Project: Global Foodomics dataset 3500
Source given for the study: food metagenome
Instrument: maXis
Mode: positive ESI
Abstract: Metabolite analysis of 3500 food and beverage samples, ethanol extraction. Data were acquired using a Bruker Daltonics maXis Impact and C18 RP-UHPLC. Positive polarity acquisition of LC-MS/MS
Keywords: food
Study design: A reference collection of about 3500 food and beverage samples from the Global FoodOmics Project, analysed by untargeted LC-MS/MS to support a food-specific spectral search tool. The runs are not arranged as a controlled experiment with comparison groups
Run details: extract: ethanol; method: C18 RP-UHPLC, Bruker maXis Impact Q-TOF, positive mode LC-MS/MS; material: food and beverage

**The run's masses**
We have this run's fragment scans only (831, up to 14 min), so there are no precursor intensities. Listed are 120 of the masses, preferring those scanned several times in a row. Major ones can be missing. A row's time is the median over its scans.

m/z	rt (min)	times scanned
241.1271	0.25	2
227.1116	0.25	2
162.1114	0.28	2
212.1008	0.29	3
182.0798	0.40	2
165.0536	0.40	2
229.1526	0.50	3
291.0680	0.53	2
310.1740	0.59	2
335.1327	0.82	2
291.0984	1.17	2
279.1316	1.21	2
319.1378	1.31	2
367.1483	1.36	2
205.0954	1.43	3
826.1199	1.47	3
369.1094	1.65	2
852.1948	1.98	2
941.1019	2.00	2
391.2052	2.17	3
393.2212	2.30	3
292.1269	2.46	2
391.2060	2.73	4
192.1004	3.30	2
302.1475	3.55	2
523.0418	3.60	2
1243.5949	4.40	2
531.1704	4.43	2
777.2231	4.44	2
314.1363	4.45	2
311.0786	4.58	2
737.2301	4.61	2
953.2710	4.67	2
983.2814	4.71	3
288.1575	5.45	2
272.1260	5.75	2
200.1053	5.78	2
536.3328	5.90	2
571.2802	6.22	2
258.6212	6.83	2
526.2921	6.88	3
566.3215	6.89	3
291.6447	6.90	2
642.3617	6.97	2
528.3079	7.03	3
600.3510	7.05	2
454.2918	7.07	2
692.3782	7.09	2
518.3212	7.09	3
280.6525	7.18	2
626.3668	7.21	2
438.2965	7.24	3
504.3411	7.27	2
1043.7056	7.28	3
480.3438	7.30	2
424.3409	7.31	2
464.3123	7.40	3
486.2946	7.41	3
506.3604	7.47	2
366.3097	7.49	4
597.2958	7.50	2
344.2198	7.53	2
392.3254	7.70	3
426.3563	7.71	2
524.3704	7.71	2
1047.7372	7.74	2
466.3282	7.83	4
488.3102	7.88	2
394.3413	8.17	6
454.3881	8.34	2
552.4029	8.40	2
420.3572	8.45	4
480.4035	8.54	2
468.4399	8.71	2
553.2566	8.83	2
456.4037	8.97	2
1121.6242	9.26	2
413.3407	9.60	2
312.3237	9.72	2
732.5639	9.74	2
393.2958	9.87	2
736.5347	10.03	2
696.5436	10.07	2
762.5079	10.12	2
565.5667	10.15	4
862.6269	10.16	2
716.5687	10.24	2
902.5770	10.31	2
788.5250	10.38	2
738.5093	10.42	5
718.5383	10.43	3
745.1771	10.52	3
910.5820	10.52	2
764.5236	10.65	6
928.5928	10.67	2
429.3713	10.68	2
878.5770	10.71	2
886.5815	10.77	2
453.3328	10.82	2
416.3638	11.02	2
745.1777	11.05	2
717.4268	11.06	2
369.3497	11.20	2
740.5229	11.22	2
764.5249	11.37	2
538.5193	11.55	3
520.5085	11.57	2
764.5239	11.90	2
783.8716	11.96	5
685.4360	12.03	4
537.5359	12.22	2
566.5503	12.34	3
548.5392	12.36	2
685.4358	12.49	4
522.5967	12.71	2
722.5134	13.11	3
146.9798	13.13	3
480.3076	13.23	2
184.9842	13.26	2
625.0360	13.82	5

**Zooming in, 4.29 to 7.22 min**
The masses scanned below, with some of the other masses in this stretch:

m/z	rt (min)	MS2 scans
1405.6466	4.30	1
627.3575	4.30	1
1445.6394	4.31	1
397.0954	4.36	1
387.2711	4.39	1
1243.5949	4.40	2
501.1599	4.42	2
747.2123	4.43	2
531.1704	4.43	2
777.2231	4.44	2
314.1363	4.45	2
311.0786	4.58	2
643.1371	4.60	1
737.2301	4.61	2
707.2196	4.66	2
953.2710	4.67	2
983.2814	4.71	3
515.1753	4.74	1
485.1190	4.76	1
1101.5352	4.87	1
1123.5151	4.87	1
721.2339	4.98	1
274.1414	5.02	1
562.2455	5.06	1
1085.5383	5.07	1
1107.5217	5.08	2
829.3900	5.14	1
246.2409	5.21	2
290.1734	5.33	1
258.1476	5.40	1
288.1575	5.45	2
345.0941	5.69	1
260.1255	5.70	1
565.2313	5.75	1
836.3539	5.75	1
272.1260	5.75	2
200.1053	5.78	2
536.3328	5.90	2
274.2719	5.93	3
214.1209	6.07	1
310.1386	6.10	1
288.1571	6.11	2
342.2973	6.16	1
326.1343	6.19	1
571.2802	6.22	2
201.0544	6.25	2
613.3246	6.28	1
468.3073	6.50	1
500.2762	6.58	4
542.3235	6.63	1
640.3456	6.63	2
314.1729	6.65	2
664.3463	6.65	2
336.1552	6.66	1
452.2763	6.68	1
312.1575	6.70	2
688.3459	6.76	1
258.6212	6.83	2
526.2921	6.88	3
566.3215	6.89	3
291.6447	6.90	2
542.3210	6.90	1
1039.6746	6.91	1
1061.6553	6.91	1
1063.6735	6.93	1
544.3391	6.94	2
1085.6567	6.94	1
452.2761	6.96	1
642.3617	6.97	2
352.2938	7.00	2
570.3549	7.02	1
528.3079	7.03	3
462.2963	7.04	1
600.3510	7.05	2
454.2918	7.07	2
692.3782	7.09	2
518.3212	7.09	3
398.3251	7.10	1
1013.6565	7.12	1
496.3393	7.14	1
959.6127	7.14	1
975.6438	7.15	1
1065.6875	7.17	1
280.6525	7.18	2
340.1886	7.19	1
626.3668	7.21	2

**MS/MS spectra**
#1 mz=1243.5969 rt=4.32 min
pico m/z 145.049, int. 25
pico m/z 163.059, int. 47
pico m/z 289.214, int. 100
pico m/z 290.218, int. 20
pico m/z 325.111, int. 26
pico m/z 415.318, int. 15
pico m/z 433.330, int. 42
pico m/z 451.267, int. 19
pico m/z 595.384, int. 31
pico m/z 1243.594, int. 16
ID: [M+H]+ of C57H94O29; a weak lead is CC1CCC2(OC1)OC1CC3C4CCC5CC(OC6OC(CO)C(O)C(OC7OC(CO)C(OC8OC(CO)C(O)C(OC9OC(CO)C(O)C(O)C9O)C8OC8OC(CO)C(O)C(O)C8O)C(O)C7O)C6O)C(O)CC5(C)C4CCC3(C)C1C2C or something close to it. Estimated probability 0.52. Likely class: Steroids and steroid derivatives.
Peaks: 145.049 C6H9O4+; 163.059 C6H11O5+; 289.214 C19H29O2+; 325.111 C12H21O10+; 415.318 C27H43O3+; 433.330 C27H45O4+; 1243.594 C57H95O29+ precursor

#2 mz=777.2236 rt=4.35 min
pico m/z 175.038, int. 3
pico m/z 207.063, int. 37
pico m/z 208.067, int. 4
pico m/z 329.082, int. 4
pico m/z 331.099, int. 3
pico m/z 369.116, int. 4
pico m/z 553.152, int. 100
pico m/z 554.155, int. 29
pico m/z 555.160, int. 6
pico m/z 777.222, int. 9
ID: C34H42NaO19+; most likely C34H42O19 as [M+Na]+. No structure assigned. Estimated probability 1.00. Likely class: Cinnamic acids and derivatives.
Structure candidates for C34H42O19 [M+Na]+, most likely first: 1,2-Disinapoylgentiobiose, COc1cc(C=CC(=O)OC2OC(COC3OC(CO)C(O)C(O)C3O)C(O)C(O)C2OC(=O)C=Cc2cc(OC)c(O)c(OC)c2)cc(OC)c1O, p=0.21; Sibiricose A4, COc1cc(C=CC(=O)OC2C(CO)OC(OC3(CO)OC(CO)C(O)C3OC(=O)C=Cc3cc(OC)c(O)c(OC)c3)C(O)C2O)cc(OC)c1O, p=0.07; COc1cc(C=CC(=O)OCC2OC(OCC3OC(OC(=O)C=Cc4cc(OC)c(O)c(OC)c4)C(O)C(O)C3O)C(O)C(O)C2O)cc(OC)c1O, p=0.06; COc1cc(C=CC(=O)OC2OC(COC3OC(CO)C(O)C(O)C3O)C(OC(=O)C=Cc3cc(OC)c(O)c(OC)c3)C(O)C2O)cc(OC)c1O, p=0.04; 3',6-Disinapoylsucrose, COc1cc(C=CC(=O)OCC2OC(OC3(CO)OC(CO)C(O)C3OC(=O)C=Cc3cc(OC)c(O)c(OC)c3)C(O)C(O)C2O)cc(OC)c1O, p=0.04; something else, p=0.58

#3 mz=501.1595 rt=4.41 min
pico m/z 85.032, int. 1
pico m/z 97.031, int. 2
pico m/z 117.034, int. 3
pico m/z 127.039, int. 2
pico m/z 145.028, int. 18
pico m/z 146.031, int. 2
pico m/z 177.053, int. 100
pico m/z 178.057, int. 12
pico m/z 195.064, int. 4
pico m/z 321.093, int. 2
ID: C22H29O13+; most likely C22H30O14 as [M+H-H2O]+. No structure assigned. Estimated probability 0.88. Likely class: Cinnamic acids and derivatives.
Peaks: 145.028 C9H5O2+; 177.053 C10H9O3+; 195.064 C10H11O4+
Structure candidates for C22H30O14 [M+H-H2O]+, most likely first: Sibiricose A5, COc1cc(C=CC(=O)OC2C(O)C(CO)OC2(CO)OC2OC(CO)C(O)C(O)C2O)ccc1O, p=0.08; Arillatose B, COc1cc(C=CC(=O)OCC2OC(OC3(CO)OC(CO)C(O)C3O)C(O)C(O)C2O)ccc1O, p=0.06; something else, p=0.86

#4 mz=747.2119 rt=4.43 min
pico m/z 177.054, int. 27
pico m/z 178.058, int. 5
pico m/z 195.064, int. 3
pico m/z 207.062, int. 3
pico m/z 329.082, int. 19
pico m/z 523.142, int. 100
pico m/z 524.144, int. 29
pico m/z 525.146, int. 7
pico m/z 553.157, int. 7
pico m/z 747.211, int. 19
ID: C33H40NaO18+; most likely C33H40O18 as [M+Na]+. No structure assigned. Estimated probability 0.99. Likely class: Cinnamic acids and derivatives.
Peaks: 177.054 C10H9O3+; 747.211 C33H40NaO18+ precursor
Structure candidates for C33H40O18 [M+Na]+, most likely first: 2-Feruloyl-1-sinapoylgentiobiose, COc1cc(C=CC(=O)OC2C(OC(=O)C=Cc3cc(OC)c(O)c(OC)c3)OC(COC3OC(CO)C(O)C(O)C3O)C(O)C2O)ccc1O, p=0.14; something else, p=0.86

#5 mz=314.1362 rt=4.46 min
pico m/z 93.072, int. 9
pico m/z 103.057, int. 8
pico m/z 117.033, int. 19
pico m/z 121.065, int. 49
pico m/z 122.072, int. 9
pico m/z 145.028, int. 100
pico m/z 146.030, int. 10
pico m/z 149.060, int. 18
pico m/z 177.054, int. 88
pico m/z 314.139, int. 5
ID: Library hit: feruloyltyramine; C18H19NO4; [M+H]+; COc1cc(C=CC(=O)NCCc2ccc(O)cc2)ccc1O. Class: Phenols.
Peaks: 117.033 C8H5O+; 121.065 C8H9O+ from *CCc1ccc(O)cc1; 145.028 C9H5O2+; 149.060 C9H9O2+ from *C=Cc1ccc(O)c(OC)c1; 177.054 C10H9O3+ feruloyl acylium; 314.139 C18H20NO4+ precursor

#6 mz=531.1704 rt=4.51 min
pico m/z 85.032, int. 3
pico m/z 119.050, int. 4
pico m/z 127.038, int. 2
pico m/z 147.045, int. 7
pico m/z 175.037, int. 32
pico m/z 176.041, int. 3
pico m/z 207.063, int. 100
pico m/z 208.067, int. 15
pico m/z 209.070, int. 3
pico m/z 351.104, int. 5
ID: Ion formula C23H31O14+; adduct and structure open. Estimated probability 1.00. Likely class: Cinnamic acids and derivatives.
Peaks: 147.045 C9H7O2+; 175.037 C10H7O3+; 207.063 C11H11O4+; 351.104 C17H19O8+

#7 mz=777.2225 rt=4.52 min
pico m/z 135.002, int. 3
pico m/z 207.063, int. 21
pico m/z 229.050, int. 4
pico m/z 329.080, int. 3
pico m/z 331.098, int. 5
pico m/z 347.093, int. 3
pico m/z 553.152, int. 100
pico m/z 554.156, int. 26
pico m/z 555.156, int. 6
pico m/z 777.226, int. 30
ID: C34H42NaO19+; most likely C34H42O19 as [M+Na]+. No structure assigned. Estimated probability 1.00. Likely class: Cinnamic acids and derivatives.
Peaks: 229.050 C13H9O4+; 777.226 C34H42NaO19+ precursor
Structure candidates for C34H42O19 [M+Na]+, most likely first: 1,2-Disinapoylgentiobiose, COc1cc(C=CC(=O)OC2OC(COC3OC(CO)C(O)C(O)C3O)C(O)C(O)C2OC(=O)C=Cc2cc(OC)c(O)c(OC)c2)cc(OC)c1O, p=0.21; Sibiricose A4, COc1cc(C=CC(=O)OC2C(CO)OC(OC3(CO)OC(CO)C(O)C3OC(=O)C=Cc3cc(OC)c(O)c(OC)c3)C(O)C2O)cc(OC)c1O, p=0.07; COc1cc(C=CC(=O)OCC2OC(OCC3OC(OC(=O)C=Cc4cc(OC)c(O)c(OC)c4)C(O)C(O)C3O)C(O)C(O)C2O)cc(OC)c1O, p=0.06; COc1cc(C=CC(=O)OC2OC(COC3OC(CO)C(O)C(O)C3O)C(OC(=O)C=Cc3cc(OC)c(O)c(OC)c3)C(O)C2O)cc(OC)c1O, p=0.04; 3',6-Disinapoylsucrose, COc1cc(C=CC(=O)OCC2OC(OC3(CO)OC(CO)C(O)C3OC(=O)C=Cc3cc(OC)c(O)c(OC)c3)C(O)C(O)C2O)cc(OC)c1O, p=0.04; something else, p=0.58

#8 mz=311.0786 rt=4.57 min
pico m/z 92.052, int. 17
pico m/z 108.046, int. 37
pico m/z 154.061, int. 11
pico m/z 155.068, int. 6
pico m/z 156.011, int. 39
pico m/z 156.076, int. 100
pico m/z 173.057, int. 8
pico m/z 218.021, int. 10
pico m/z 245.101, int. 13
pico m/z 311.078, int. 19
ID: [M+H]+ of C12H14N4O4S, probably Sulfadimethoxine, COc1cc(NS(=O)(=O)c2ccc(N)cc2)nc(OC)n1. Estimated probability 0.79. Likely class: Benzene and substituted derivatives.
Peaks: 92.052 C3H10NS+; 154.061 C6H8N3O2+ from *Nc1cc(OC)nc(OC)n1; 156.011 C6H6NO2S+ from *S(=O)(=O)c1ccc(N)cc1; 156.076 C6H10N3O2+ from *Nc1cc(OC)nc(OC)n1; 173.057 C6H9N2O4+; 245.101 C12H13N4O2+ (H2O2S lost); 311.078 C12H15N4O4S+ precursor
Structure candidates for C12H14N4O4S [M+H]+, most likely first: Sulfadimethoxine, COc1cc(NS(=O)(=O)c2ccc(N)cc2)nc(OC)n1, p=0.79; sulphamoprine, COc1cc(OC)nc(NS(=O)(=O)c2ccc(N)cc2)n1, p=0.09; Sulfadoxine, COc1ncnc(NS(=O)(=O)c2ccc(N)cc2)c1OC, p=0.05; something else, p=0.07

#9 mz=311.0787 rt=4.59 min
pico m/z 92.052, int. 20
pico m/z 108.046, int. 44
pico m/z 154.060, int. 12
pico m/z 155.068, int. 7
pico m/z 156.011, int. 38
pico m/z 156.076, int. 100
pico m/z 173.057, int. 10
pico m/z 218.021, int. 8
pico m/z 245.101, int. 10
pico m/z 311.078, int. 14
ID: [M+H]+ of C12H14N4O4S, probably Sulfadimethoxine, COc1cc(NS(=O)(=O)c2ccc(N)cc2)nc(OC)n1. Estimated probability 0.79. Likely class: Benzene and substituted derivatives.
Peaks: 92.052 C3H10NS+; 154.060 C6H8N3O2+ from *Nc1cc(OC)nc(OC)n1; 156.011 C6H6NO2S+ from *S(=O)(=O)c1ccc(N)cc1; 156.076 C6H10N3O2+ from *Nc1cc(OC)nc(OC)n1; 173.057 C6H9N2O4+; 245.101 C12H13N4O2+ (H2O2S lost); 311.078 C12H15N4O4S+ precursor
Structure candidates for C12H14N4O4S [M+H]+, most likely first: Sulfadimethoxine, COc1cc(NS(=O)(=O)c2ccc(N)cc2)nc(OC)n1, p=0.79; sulphamoprine, COc1cc(OC)nc(NS(=O)(=O)c2ccc(N)cc2)n1, p=0.09; Sulfadoxine, COc1ncnc(NS(=O)(=O)c2ccc(N)cc2)c1OC, p=0.05; something else, p=0.07

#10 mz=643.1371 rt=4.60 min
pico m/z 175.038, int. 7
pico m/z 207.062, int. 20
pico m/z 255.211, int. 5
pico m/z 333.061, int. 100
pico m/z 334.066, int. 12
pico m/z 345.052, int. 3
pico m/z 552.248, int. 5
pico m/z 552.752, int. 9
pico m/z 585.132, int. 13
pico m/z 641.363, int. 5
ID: Comes out with scan 8, and the two masses fit one molecule, C12H14N4O4S, as [M+H]+ there and [2M+Na]+ here. The ion is then C24H28N8NaO8S2+.

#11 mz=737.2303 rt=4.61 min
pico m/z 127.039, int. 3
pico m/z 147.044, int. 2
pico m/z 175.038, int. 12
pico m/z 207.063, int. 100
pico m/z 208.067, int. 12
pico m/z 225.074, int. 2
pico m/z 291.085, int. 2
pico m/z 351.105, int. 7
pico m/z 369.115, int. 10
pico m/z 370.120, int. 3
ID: C34H41O18+; most likely C34H42O19 as [M+H-H2O]+. No structure assigned. Estimated probability 0.95. Likely class: Cinnamic acids and derivatives.
Peaks: 175.038 C10H7O3+; 207.063 C11H11O4+
Structure candidates for C34H42O19 [M+H-H2O]+, most likely first: 1,2-Disinapoylgentiobiose, COc1cc(C=CC(=O)OC2OC(COC3OC(CO)C(O)C(O)C3O)C(O)C(O)C2OC(=O)C=Cc2cc(OC)c(O)c(OC)c2)cc(OC)c1O, p=0.06; 3',6-Disinapoylsucrose, COc1cc(C=CC(=O)OCC2OC(OC3(CO)OC(CO)C(O)C3OC(=O)C=Cc3cc(OC)c(O)c(OC)c3)C(O)C(O)C2O)cc(OC)c1O, p=0.06; COc1cc(C=CC(=O)OCC2OC(CO)(OC3OC(CO)C(O)C(OC(=O)C=Cc4cc(OC)c(O)c(OC)c4)C3O)C(O)C2O)cc(OC)c1O, p=0.03; something else, p=0.85

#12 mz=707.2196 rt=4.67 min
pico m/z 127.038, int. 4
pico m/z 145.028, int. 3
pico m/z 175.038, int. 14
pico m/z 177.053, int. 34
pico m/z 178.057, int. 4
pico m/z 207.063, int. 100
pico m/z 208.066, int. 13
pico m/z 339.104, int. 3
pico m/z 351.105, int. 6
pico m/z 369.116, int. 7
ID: Ion formula C33H39O17+; adduct and structure open. Estimated probability 0.96. Likely class: Cinnamic acids and derivatives.
Peaks: 127.038 C6H7O3+; 175.038 C10H7O3+; 177.053 C10H9O3+; 207.063 C11H11O4+; 351.105 C17H19O8+; 369.116 C17H21O9+
Structure candidates for C33H40O18 [M+H-H2O]+, most likely first: 2-Feruloyl-1-sinapoylgentiobiose, COc1cc(C=CC(=O)OC2C(OC(=O)C=Cc3cc(OC)c(O)c(OC)c3)OC(COC3OC(CO)C(O)C(O)C3O)C(O)C2O)ccc1O, p=0.06; Arillanin A, COc1cc(C=CC(=O)OC2C(O)C(CO)OC2(CO)OC2OC(COC(=O)C=Cc3cc(OC)c(O)c(OC)c3)C(O)C(O)C2O)ccc1O, p=0.04; COc1cc(C=CC(=O)OC2C(O)C(CO)OC(OC3(CO)OC(COC(=O)C=Cc4cc(OC)c(O)c(OC)c4)C(O)C3O)C2O)ccc1O, p=0.03; something else, p=0.87

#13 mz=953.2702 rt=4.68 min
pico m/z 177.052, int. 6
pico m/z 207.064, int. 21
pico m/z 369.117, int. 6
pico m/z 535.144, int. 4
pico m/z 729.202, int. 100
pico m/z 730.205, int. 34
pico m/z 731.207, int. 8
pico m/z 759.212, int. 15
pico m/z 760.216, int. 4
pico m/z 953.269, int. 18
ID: C44H50NaO22+; most likely C44H50O22 as [M+Na]+. No structure assigned. Estimated probability 0.96. Likely class: Cinnamic acids and derivatives.
Peaks: 177.052 C8H10NaO3+; 953.269 C44H50NaO22+ precursor
Structure candidates for C44H50O22 [M+Na]+, most likely first: 2-Feruloyl-1,2'-disinapoylgentiobiose, COc1cc(C=CC(=O)OC2C(OC(=O)C=Cc3cc(OC)c(O)c(OC)c3)OC(COC3OC(CO)C(O)C(O)C3OC(=O)C=Cc3cc(OC)c(O)c(OC)c3)C(O)C2O)ccc1O, p=0.21; COc1cc(C=CC(=O)OC2C(OC(=O)C=Cc3cc(OC)c(O)c(OC)c3)OC(COC3OC(COC(=O)C=Cc4cc(OC)c(O)c(OC)c4)C(O)C(O)C3O)C(O)C2O)ccc1O (in silico), p=0.05; COc1cc(C=CC(=O)OC2C(OCC3OC(OC(=O)C=Cc4cc(OC)c(O)c(OC)c4)C(OC(=O)C=Cc4cc(OC)c(O)c(OC)c4)C(O)C3O)OC(CO)C(O)C2O)ccc1O (in silico), p=0.04; something else, p=0.70

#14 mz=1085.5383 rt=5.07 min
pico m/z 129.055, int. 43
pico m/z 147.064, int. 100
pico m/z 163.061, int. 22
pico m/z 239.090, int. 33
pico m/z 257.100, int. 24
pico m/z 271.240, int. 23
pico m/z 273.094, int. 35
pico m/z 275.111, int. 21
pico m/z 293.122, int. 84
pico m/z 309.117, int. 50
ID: [M+H]+ of C50H84O25. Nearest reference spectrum Capsianoside ii, C=CC(C)(CCC=C(C)CCC=C(C)CCC=C(C)COC1OC(C)C(O)C(OC2OC(COC3OC(C)C(O)C(O)C3O)C(O)C(O)C2O)C1O)OC1OC(CO)C(O)C(O)C1OC1OC(CO)C(O)C(O)C1O; the fit is partial, so an isomer is as likely. (Lipids and lipid-like molecules > Prenol lipids).
Peaks: 129.055 C6H9O3+; 147.064 C6H11O4+; 163.061 C6H11O5+; 239.090 C12H15O5+; 257.100 C12H17O6+; 271.240 C20H31+; 273.094 C12H17O7+; 275.111 C12H19O7+; 293.122 C12H21O8+; 309.117 C12H21O9+

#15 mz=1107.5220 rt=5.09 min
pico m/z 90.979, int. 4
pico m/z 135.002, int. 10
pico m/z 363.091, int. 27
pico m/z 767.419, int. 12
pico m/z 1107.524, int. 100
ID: Elutes with scan 14, and together they fit one molecule, C50H84O25, as [M+H]+ there and [M+Na]+ here. [M+Na]+ of C50H84O25; a weak lead is Capsianoside ii, C=CC(C)(CCC=C(C)CCC=C(C)CCC=C(C)COC1OC(C)C(O)C(OC2OC(COC3OC(C)C(O)C(O)C3O)C(O)C(O)C2O)C1O)OC1OC(CO)C(O)C(O)C1OC1OC(CO)C(O)C(O)C1O or something close to it. Estimated probability 0.50. Likely class: Prenol lipids. A better scan would help confirm this.
Peaks: 90.979 C3NaO2+; 1107.524 C50H84NaO25+ precursor

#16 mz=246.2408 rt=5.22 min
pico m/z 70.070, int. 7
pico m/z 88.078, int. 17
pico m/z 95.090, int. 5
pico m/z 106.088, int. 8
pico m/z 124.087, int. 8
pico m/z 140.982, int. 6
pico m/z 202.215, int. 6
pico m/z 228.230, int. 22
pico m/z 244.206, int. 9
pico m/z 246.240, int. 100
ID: Ion formula C14H32NO2+; adduct and structure open. A better scan would help confirm this.

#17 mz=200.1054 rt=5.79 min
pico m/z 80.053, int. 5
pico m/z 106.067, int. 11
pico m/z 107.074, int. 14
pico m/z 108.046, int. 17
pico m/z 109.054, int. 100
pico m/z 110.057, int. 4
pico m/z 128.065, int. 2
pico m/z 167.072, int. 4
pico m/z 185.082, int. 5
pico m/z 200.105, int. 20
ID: [M+H]+ of C13H13NO; a weak lead is 3-(4-methylanilino)phenol, Cc1ccc(Nc2cccc(O)c2)cc1 or something close to it. Estimated probability 0.51. Likely class: Benzene and substituted derivatives.

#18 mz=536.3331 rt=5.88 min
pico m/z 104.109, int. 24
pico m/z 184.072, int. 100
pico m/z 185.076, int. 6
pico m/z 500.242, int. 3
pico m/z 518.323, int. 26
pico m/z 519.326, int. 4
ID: Tentatively the lipid LPC 18:2;O (C26H50NO8P, [M+H]+). Estimated probability 0.92.
Peaks: 184.072 C5H15NO4P+; 518.323 C26H49NO7P+ (H2O lost)

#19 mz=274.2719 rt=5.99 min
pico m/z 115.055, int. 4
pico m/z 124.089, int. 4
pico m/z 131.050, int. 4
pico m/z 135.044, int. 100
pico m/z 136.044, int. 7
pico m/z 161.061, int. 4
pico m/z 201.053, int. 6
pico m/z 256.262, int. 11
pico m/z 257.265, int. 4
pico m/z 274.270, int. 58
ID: Ion formula C16H36NO2+; adduct and structure open.

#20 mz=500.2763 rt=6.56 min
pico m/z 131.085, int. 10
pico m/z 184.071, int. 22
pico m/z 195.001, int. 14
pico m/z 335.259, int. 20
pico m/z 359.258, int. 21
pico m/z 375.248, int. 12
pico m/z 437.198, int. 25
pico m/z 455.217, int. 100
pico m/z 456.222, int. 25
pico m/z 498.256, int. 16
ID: Ion formula C28H34N7O2+; adduct and structure open.

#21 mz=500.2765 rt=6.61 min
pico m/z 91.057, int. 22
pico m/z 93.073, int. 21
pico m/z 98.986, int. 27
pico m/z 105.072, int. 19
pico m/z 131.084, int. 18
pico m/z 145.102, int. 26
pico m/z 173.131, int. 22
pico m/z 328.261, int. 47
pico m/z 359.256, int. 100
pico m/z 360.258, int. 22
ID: Ion formula C25H43NO7P+; adduct and structure open. Estimated probability 1.00. Likely class: Glycerophospholipids.
Peaks: 131.084 C10H11+; 145.102 C11H13+; 173.131 C13H17+; 328.261 C22H34NO+; 359.256 C23H35O3+

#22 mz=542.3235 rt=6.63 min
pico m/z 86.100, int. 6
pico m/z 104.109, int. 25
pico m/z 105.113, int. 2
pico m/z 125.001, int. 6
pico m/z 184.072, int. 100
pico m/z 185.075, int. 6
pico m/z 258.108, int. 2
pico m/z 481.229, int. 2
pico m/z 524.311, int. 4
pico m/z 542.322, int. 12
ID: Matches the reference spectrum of LPC 20:5: C28H48NO7P, ion [M+H]+. (lysophosphatidylcholine).
Peaks: 104.109 C5H14NO+; 125.001 C2H6O4P+; 184.072 C5H15NO4P+; 258.108 C8H21NO6P+; 524.311 C28H47NO6P+ (H2O lost); 542.322 C28H49NO7P+ precursor

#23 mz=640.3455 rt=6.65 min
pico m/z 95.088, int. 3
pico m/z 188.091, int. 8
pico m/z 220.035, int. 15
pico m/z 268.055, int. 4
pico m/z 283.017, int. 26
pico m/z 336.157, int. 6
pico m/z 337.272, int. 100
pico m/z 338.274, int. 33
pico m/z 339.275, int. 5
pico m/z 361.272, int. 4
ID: C29H55NO12P+; most likely C29H54NO12P as [M+H]+. No structure assigned. Estimated probability 0.95. Likely class: Glycerophospholipids.
Peaks: 188.091 C8H14NO4+; 220.035 C7H11NO5P+; 337.272 C21H37O3+
Structure candidates for C29H54NO12P [M+H]+, most likely first: CCCCCC=CCC=CCCCCCCCC(=O)OC(CO)COP(=O)(O)OCCNCC1(O)OCC(O)C(O)C1O, p=0.19; CCCCCC=CCC=CCCCCCCCC(=O)OCC(O)COP(=O)(O)OCCNCC1(O)OCC(O)C(O)C1O, p=0.18; something else, p=0.63

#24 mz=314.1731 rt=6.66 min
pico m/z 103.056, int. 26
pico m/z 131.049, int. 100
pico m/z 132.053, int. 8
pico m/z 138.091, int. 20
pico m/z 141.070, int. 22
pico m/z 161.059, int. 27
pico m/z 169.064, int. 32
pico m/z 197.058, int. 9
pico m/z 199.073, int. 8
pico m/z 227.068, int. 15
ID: Ion formula C19H24NO3+; adduct and structure open. Estimated probability 1.00. Likely class: Benzodioxoles.
Peaks: 131.049 C9H7O+; 138.091 C8H12NO+; 141.070 C11H9+; 161.059 C10H9O2+; 169.064 C12H9O+; 197.058 C13H9O2+; 199.073 C13H11O2+; 227.068 C14H11O3+ (C5H13N lost)

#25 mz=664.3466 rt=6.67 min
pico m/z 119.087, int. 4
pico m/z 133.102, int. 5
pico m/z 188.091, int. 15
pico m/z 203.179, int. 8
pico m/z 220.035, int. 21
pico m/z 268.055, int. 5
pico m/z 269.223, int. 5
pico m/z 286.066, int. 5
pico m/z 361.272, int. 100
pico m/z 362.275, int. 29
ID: C31H55NO12P+; most likely C31H54NO12P as [M+H]+. No structure assigned. Estimated probability 0.86.
Peaks: 133.102 C10H13+; 188.091 C8H14NO4+; 203.179 C15H23+; 220.035 C7H11NO5P+; 268.055 C8H15NO7P+; 269.223 C20H29+; 361.272 C23H37O3+
Structure candidates for C31H54NO12P [M+H]+, most likely first: CCCCCC=CCC=CCC=CCC=CCCCC(=O)OC(CO)COP(=O)(O)OCCNCC1(O)OCC(O)C(O)C1O (in silico), p=0.15; CCCCCC=CCC=CCC=CCC=CCCCC(=O)OCC(O)COP(=O)(O)OCCNCC1(O)OCC(O)C(O)C1O (in silico), p=0.06; something else, p=0.79

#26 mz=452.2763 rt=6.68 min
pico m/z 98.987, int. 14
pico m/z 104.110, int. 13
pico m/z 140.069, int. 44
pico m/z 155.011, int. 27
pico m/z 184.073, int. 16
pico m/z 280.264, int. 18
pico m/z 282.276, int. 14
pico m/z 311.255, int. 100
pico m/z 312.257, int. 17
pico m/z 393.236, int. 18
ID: Ion formula C21H43NO7P+; adduct and structure open. Estimated probability 0.97. Likely class: Glycerophospholipids.
Peaks: 140.069 C7H10NO2+; 280.264 C18H34NO+; 282.276 C18H36NO+; 311.255 C19H35O3+; 393.236 C19H38O6P+ (C2H5NO lost)

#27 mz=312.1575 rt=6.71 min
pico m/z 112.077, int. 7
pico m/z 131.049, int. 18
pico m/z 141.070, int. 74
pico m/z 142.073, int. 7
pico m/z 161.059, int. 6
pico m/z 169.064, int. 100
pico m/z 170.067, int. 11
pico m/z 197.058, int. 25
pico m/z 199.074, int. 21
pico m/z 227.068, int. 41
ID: Ion formula C19H22NO3+; adduct and structure open. Estimated probability 1.00. Likely class: Benzodioxoles.
Peaks: 112.077 C6H10NO+; 131.049 C9H7O+; 141.070 C11H9+; 161.059 C10H9O2+; 169.064 C12H9O+; 197.058 C13H9O2+; 199.074 C13H11O2+; 227.068 C14H11O3+ (C5H11N lost)

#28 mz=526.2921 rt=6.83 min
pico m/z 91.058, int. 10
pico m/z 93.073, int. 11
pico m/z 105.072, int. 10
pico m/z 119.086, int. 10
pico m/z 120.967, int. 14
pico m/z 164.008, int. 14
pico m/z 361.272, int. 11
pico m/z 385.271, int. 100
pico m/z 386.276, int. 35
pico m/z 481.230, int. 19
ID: Ion formula C27H45NO7P+; adduct and structure open.

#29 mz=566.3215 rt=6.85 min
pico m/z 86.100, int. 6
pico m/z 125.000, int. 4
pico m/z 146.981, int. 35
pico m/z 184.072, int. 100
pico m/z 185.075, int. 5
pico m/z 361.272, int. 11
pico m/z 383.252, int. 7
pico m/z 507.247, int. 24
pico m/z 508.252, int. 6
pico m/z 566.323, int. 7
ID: Ion formula C28H50NNaO7P+; adduct and structure open. Estimated probability 1.00. Likely class: Glycerophospholipids.
Peaks: 146.981 C2H5NaO4P+; 507.247 C25H41NaO7P+ (C3H9N lost); 566.323 C28H50NNaO7P+ precursor

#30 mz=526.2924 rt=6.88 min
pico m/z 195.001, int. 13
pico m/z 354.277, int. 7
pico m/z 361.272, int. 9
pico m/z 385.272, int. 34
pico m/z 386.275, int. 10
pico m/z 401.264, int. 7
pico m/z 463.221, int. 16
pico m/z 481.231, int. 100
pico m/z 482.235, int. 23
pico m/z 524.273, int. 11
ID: lysophosphatidylethanolamine; LPE 22:6; C27H44NO7P; [M+H]+.
Peaks: 361.272 C23H37O3+; 385.272 C25H37O3+; 463.221 C25H36O6P+; 481.231 C25H38O7P+ (C2H7N lost)

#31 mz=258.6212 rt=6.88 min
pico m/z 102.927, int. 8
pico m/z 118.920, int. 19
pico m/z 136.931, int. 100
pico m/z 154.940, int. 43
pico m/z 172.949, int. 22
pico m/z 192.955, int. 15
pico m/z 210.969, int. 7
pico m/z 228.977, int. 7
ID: Reads as inorganic or metal-containing ion. Estimated probability 0.80.

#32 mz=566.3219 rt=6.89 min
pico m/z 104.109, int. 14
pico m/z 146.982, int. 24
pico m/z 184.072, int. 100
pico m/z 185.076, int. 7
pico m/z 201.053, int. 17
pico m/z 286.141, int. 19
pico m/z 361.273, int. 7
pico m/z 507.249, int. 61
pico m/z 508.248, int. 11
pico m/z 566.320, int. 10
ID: Ion formula C28H50NNaO7P+; adduct and structure open. Estimated probability 1.00. Likely class: Glycerophospholipids.
Peaks: 146.982 C2H5NaO4P+; 507.249 C25H41NaO7P+ (C3H9N lost); 508.248 C24H40NNaO7P+ (C4H10 lost); 566.320 C28H50NNaO7P+ precursor

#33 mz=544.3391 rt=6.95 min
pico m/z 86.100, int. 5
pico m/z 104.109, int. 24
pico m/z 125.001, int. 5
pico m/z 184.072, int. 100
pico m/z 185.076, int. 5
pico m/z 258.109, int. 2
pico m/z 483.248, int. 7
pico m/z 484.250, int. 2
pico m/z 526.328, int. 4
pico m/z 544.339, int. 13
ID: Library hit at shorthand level: LPC 20:4 | C28H50NO7P | [M+H]+. (lysophosphatidylcholine).
Peaks: 125.001 C2H6O4P+; 184.072 C5H15NO4P+; 526.328 C28H49NO6P+ (H2O lost); 544.339 C28H51NO7P+ precursor

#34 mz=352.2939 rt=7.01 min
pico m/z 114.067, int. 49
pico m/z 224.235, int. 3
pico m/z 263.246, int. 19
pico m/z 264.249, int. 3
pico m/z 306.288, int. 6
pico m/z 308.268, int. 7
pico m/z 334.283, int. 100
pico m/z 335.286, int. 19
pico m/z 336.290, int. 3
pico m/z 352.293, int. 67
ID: C20H38N3O2+; most likely C20H37N3O2 as [M+H]+. No structure assigned. Estimated probability 0.82.
Peaks: 263.246 C17H31N2+ (C3H7NO2 lost); 306.288 C19H36N3+ (CH2O2 lost); 308.268 C18H34N3O+ (C2H4O lost); 334.283 C20H36N3O+ (H2O lost); 352.293 C20H38N3O2+ precursor

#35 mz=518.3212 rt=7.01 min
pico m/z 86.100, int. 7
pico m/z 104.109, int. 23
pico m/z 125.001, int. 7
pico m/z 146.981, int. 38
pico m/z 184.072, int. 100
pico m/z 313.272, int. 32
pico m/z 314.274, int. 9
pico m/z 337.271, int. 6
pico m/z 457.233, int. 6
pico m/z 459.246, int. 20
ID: Ion formula C24H50NNaO7P+; adduct and structure open. Estimated probability 1.00. Likely class: Glycerophospholipids.
Peaks: 146.981 C2H5NaO4P+; 313.272 C19H37O3+; 459.246 C21H41NaO7P+ (C3H9N lost)

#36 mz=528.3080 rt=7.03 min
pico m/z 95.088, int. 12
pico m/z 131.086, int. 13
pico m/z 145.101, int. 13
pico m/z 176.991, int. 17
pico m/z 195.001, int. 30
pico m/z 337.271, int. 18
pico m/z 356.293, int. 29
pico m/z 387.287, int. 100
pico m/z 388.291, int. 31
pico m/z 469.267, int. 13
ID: lysophosphatidylethanolamine; LPE 22:5; C27H46NO7P; [M+H]+.
Peaks: 131.086 C10H11+; 145.101 C11H13+; 337.271 C21H37O3+; 356.293 C24H38NO+; 387.287 C25H39O3+; 469.267 C25H42O6P+ (C2H5NO lost)

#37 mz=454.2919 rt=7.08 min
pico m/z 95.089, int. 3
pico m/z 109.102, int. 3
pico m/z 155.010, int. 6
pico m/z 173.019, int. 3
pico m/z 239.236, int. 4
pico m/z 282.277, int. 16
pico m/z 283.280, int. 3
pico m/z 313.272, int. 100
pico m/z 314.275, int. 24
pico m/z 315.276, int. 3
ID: Level 3: LPE 16:0 | C21H44NO7P | [M+H]+.
Peaks: 155.010 C3H8O5P+; 239.236 C16H31O+; 282.277 C18H36NO+; 313.272 C19H37O3+

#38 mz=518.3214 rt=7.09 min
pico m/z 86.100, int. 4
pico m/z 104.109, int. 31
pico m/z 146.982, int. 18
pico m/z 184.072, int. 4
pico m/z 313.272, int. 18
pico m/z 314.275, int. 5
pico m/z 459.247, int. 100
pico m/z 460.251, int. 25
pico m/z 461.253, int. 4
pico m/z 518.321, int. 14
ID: [M+Na]+ of LPC 16:0, C24H50NO7P. Estimated probability 0.96.
Peaks: 146.982 C2H5NaO4P+; 313.272 C19H37O3+; 459.247 C21H41NaO7P+ (C3H9N lost); 518.321 C24H50NNaO7P+ precursor

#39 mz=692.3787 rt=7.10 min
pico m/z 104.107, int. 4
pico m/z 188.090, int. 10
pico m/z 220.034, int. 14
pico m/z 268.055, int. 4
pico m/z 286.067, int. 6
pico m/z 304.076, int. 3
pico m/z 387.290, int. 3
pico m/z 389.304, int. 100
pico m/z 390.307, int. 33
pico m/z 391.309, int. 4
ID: C33H59NO12P+; most likely C33H58NO12P as [M+H]+. No structure assigned. Estimated probability 0.77. Likely class: Glycerophospholipids.
Peaks: 188.090 C8H14NO4+; 389.304 C25H41O3+
Structure candidates for C33H58NO12P [M+H]+, most likely first: CCCCCC=CCC=CCC=CCC=CCCCCCC(=O)OC(CO)COP(=O)(O)OCCNCC1(O)OCC(O)C(O)C1O (in silico), p=0.11; CCCCCC=CCC=CCC=CCC=CCCCCCC(=O)OCC(O)COP(=O)(O)OCCNCC1(O)OCC(O)C(O)C1O (in silico), p=0.03; something else, p=0.86

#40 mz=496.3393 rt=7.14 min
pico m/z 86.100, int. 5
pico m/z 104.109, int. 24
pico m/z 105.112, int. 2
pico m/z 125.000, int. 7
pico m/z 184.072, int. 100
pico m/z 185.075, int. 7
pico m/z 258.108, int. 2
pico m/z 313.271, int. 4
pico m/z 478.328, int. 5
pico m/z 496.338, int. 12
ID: Comes out with scan 38, and together they fit one molecule, C24H50NO7P, as [M+Na]+ there and [M+H]+ here. C24H50NO7P, seen as [M+H]+: LPC 16:0. Belongs to lysophosphatidylcholine.
Peaks: 125.000 C2H6O4P+; 184.072 C5H15NO4P+; 258.108 C8H21NO6P+; 313.271 C19H37O3+; 478.328 C24H49NO6P+ (H2O lost); 496.338 C24H51NO7P+ precursor

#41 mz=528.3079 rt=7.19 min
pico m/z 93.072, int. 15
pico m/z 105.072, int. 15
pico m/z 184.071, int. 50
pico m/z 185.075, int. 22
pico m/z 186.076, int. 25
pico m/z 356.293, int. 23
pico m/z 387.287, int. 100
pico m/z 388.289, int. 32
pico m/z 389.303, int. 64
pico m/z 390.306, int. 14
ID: Ion formula C27H47NO7P+; adduct and structure open. Estimated probability 0.97. Likely class: Glycerophospholipids.
Peaks: 184.071 C5H15NO4P+; 186.076 C8H12NO4+; 356.293 C24H38NO+; 387.287 C25H39O3+; 389.303 C25H41O3+

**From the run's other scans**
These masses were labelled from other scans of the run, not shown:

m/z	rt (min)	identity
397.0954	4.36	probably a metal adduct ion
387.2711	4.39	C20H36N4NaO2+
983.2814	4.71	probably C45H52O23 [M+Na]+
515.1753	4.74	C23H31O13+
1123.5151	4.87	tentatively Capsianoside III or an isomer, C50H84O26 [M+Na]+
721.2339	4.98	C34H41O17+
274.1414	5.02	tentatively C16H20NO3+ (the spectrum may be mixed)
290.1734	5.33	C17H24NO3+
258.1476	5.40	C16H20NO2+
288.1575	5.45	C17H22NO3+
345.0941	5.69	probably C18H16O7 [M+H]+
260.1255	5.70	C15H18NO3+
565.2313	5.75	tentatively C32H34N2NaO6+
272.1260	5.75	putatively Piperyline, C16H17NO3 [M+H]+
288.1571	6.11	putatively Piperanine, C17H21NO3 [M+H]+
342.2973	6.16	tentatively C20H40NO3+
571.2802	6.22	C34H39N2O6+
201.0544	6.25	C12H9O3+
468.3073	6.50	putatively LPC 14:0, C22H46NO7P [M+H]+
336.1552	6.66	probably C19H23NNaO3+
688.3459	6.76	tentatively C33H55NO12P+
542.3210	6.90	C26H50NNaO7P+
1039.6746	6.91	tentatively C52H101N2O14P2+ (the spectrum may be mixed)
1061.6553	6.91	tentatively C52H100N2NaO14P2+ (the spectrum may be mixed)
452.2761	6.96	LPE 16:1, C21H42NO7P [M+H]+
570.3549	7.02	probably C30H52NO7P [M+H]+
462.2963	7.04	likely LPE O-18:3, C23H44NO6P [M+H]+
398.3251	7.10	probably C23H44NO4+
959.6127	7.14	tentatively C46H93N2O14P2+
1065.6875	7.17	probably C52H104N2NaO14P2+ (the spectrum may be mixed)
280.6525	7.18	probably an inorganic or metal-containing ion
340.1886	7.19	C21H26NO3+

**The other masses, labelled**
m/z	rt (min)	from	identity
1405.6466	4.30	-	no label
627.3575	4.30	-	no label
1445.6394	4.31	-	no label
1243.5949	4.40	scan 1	tentatively CC1CCC2(OC1)OC1CC3C4CCC5CC(OC6OC(CO)C(O)C(OC7OC(CO)C(OC8OC(CO)C(O)C(OC9OC(CO)C(O)C(O)C9O)C8OC8OC(CO)C(O)C(O)C8O)C(O)C7O)C6O)C(O)CC5(C)C4CCC3(C)C1C2C or an isomer, C57H94O29 [M+H]+
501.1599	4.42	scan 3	probably C22H30O14 [M+H-H2O]+
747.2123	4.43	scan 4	probably C33H40O18 [M+Na]+
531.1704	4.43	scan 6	C23H31O14+
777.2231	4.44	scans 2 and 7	probably C34H42O19 [M+Na]+
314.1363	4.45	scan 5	putatively feruloyltyramine, C18H19NO4 [M+H]+
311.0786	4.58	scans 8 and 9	likely Sulfadimethoxine, C12H14N4O4S [M+H]+, often an added standard
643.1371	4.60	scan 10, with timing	probably [2M+Na]+ of the molecule that gives 311.0786 (likely Sulfadimethoxine), often an added standard
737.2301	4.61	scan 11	probably C34H42O19 [M+H-H2O]+
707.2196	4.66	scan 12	C33H39O17+
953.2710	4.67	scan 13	probably C44H50O22 [M+Na]+
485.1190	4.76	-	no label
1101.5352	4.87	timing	probably [M+H]+ of the molecule that gives 1123.5151 (tentatively Capsianoside III or an isomer)
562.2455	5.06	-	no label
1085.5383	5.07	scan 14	tentatively Capsianoside ii or an isomer, C50H84O25 [M+H]+
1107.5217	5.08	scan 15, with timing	probably [M+Na]+ of the molecule that gives 1085.5383 (tentatively Capsianoside ii or an isomer)
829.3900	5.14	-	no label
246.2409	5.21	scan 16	probably C14H32NO2+
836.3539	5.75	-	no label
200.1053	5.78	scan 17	tentatively 3-(4-methylanilino)phenol or an isomer, C13H13NO [M+H]+
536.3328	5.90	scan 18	tentatively LPC 18:2;O, C26H50NO8P [M+H]+
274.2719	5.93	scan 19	probably C16H36NO2+
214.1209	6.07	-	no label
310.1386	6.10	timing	probably [M+Na]+ of the molecule that gives 288.1571 (putatively Piperanine)
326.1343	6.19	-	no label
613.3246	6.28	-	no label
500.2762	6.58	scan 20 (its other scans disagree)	probably C28H34N7O2+
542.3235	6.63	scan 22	putatively LPC 20:5, C28H48NO7P [M+H]+
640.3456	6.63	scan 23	probably C29H54NO12P [M+H]+
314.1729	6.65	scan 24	C19H24NO3+
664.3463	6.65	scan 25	probably C31H54NO12P [M+H]+
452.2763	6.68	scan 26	C21H43NO7P+
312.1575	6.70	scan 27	C19H22NO3+
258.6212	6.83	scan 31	probably an inorganic or metal-containing ion
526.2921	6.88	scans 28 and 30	LPE 22:6, C27H44NO7P [M+H]+
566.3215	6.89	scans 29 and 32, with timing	probably [M+Na]+ of the molecule that gives 544.3391 (putatively LPC 20:4)
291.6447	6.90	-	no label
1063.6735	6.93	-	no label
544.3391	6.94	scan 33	putatively LPC 20:4, C28H50NO7P [M+H]+
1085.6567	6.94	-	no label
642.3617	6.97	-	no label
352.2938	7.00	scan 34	probably C20H37N3O2 [M+H]+
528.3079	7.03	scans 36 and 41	LPE 22:5, C27H46NO7P [M+H]+
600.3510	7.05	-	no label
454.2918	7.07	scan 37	LPE 16:0, C21H44NO7P [M+H]+
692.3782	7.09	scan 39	probably C33H58NO12P [M+H]+
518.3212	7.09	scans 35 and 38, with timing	probably [M+Na]+ of the molecule that gives 496.3393 (putatively LPC 16:0)
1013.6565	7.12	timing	probably [2M+Na]+ of the molecule that gives 496.3393 (putatively LPC 16:0)
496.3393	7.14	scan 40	putatively LPC 16:0, C24H50NO7P [M+H]+
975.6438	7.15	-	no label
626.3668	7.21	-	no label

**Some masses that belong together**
- At 4.58 min, 2 masses probably come from one molecule, likely Sulfadimethoxine (C12H14N4O4S), often an added standard: 311.0786 [M+H]+ and 643.1371 [2M+Na]+.
- At 4.87 min, 2 masses probably come from one molecule, tentatively Capsianoside III or an isomer (C50H84O26): 1123.5151 [M+Na]+ and 1101.5352 [M+H]+.
- At 5.07 min, 2 masses probably come from one molecule, tentatively Capsianoside ii or an isomer (C50H84O25): 1085.5383 [M+H]+ and 1107.5217 [M+Na]+.
- At 6.11 min, 2 masses probably come from one molecule, putatively Piperanine (C17H21NO3): 288.1571 [M+H]+ and 310.1386 [M+Na]+.
- At 6.94 min, 2 masses probably come from one molecule, putatively LPC 20:4 (C28H50NO7P): 544.3391 [M+H]+ and 566.3215 [M+Na]+.
- At 7.14 min, 3 masses probably come from one molecule, putatively LPC 16:0 (C24H50NO7P): 496.3393 [M+H]+, 518.3212 [M+Na]+ and 1013.6565 [2M+Na]+.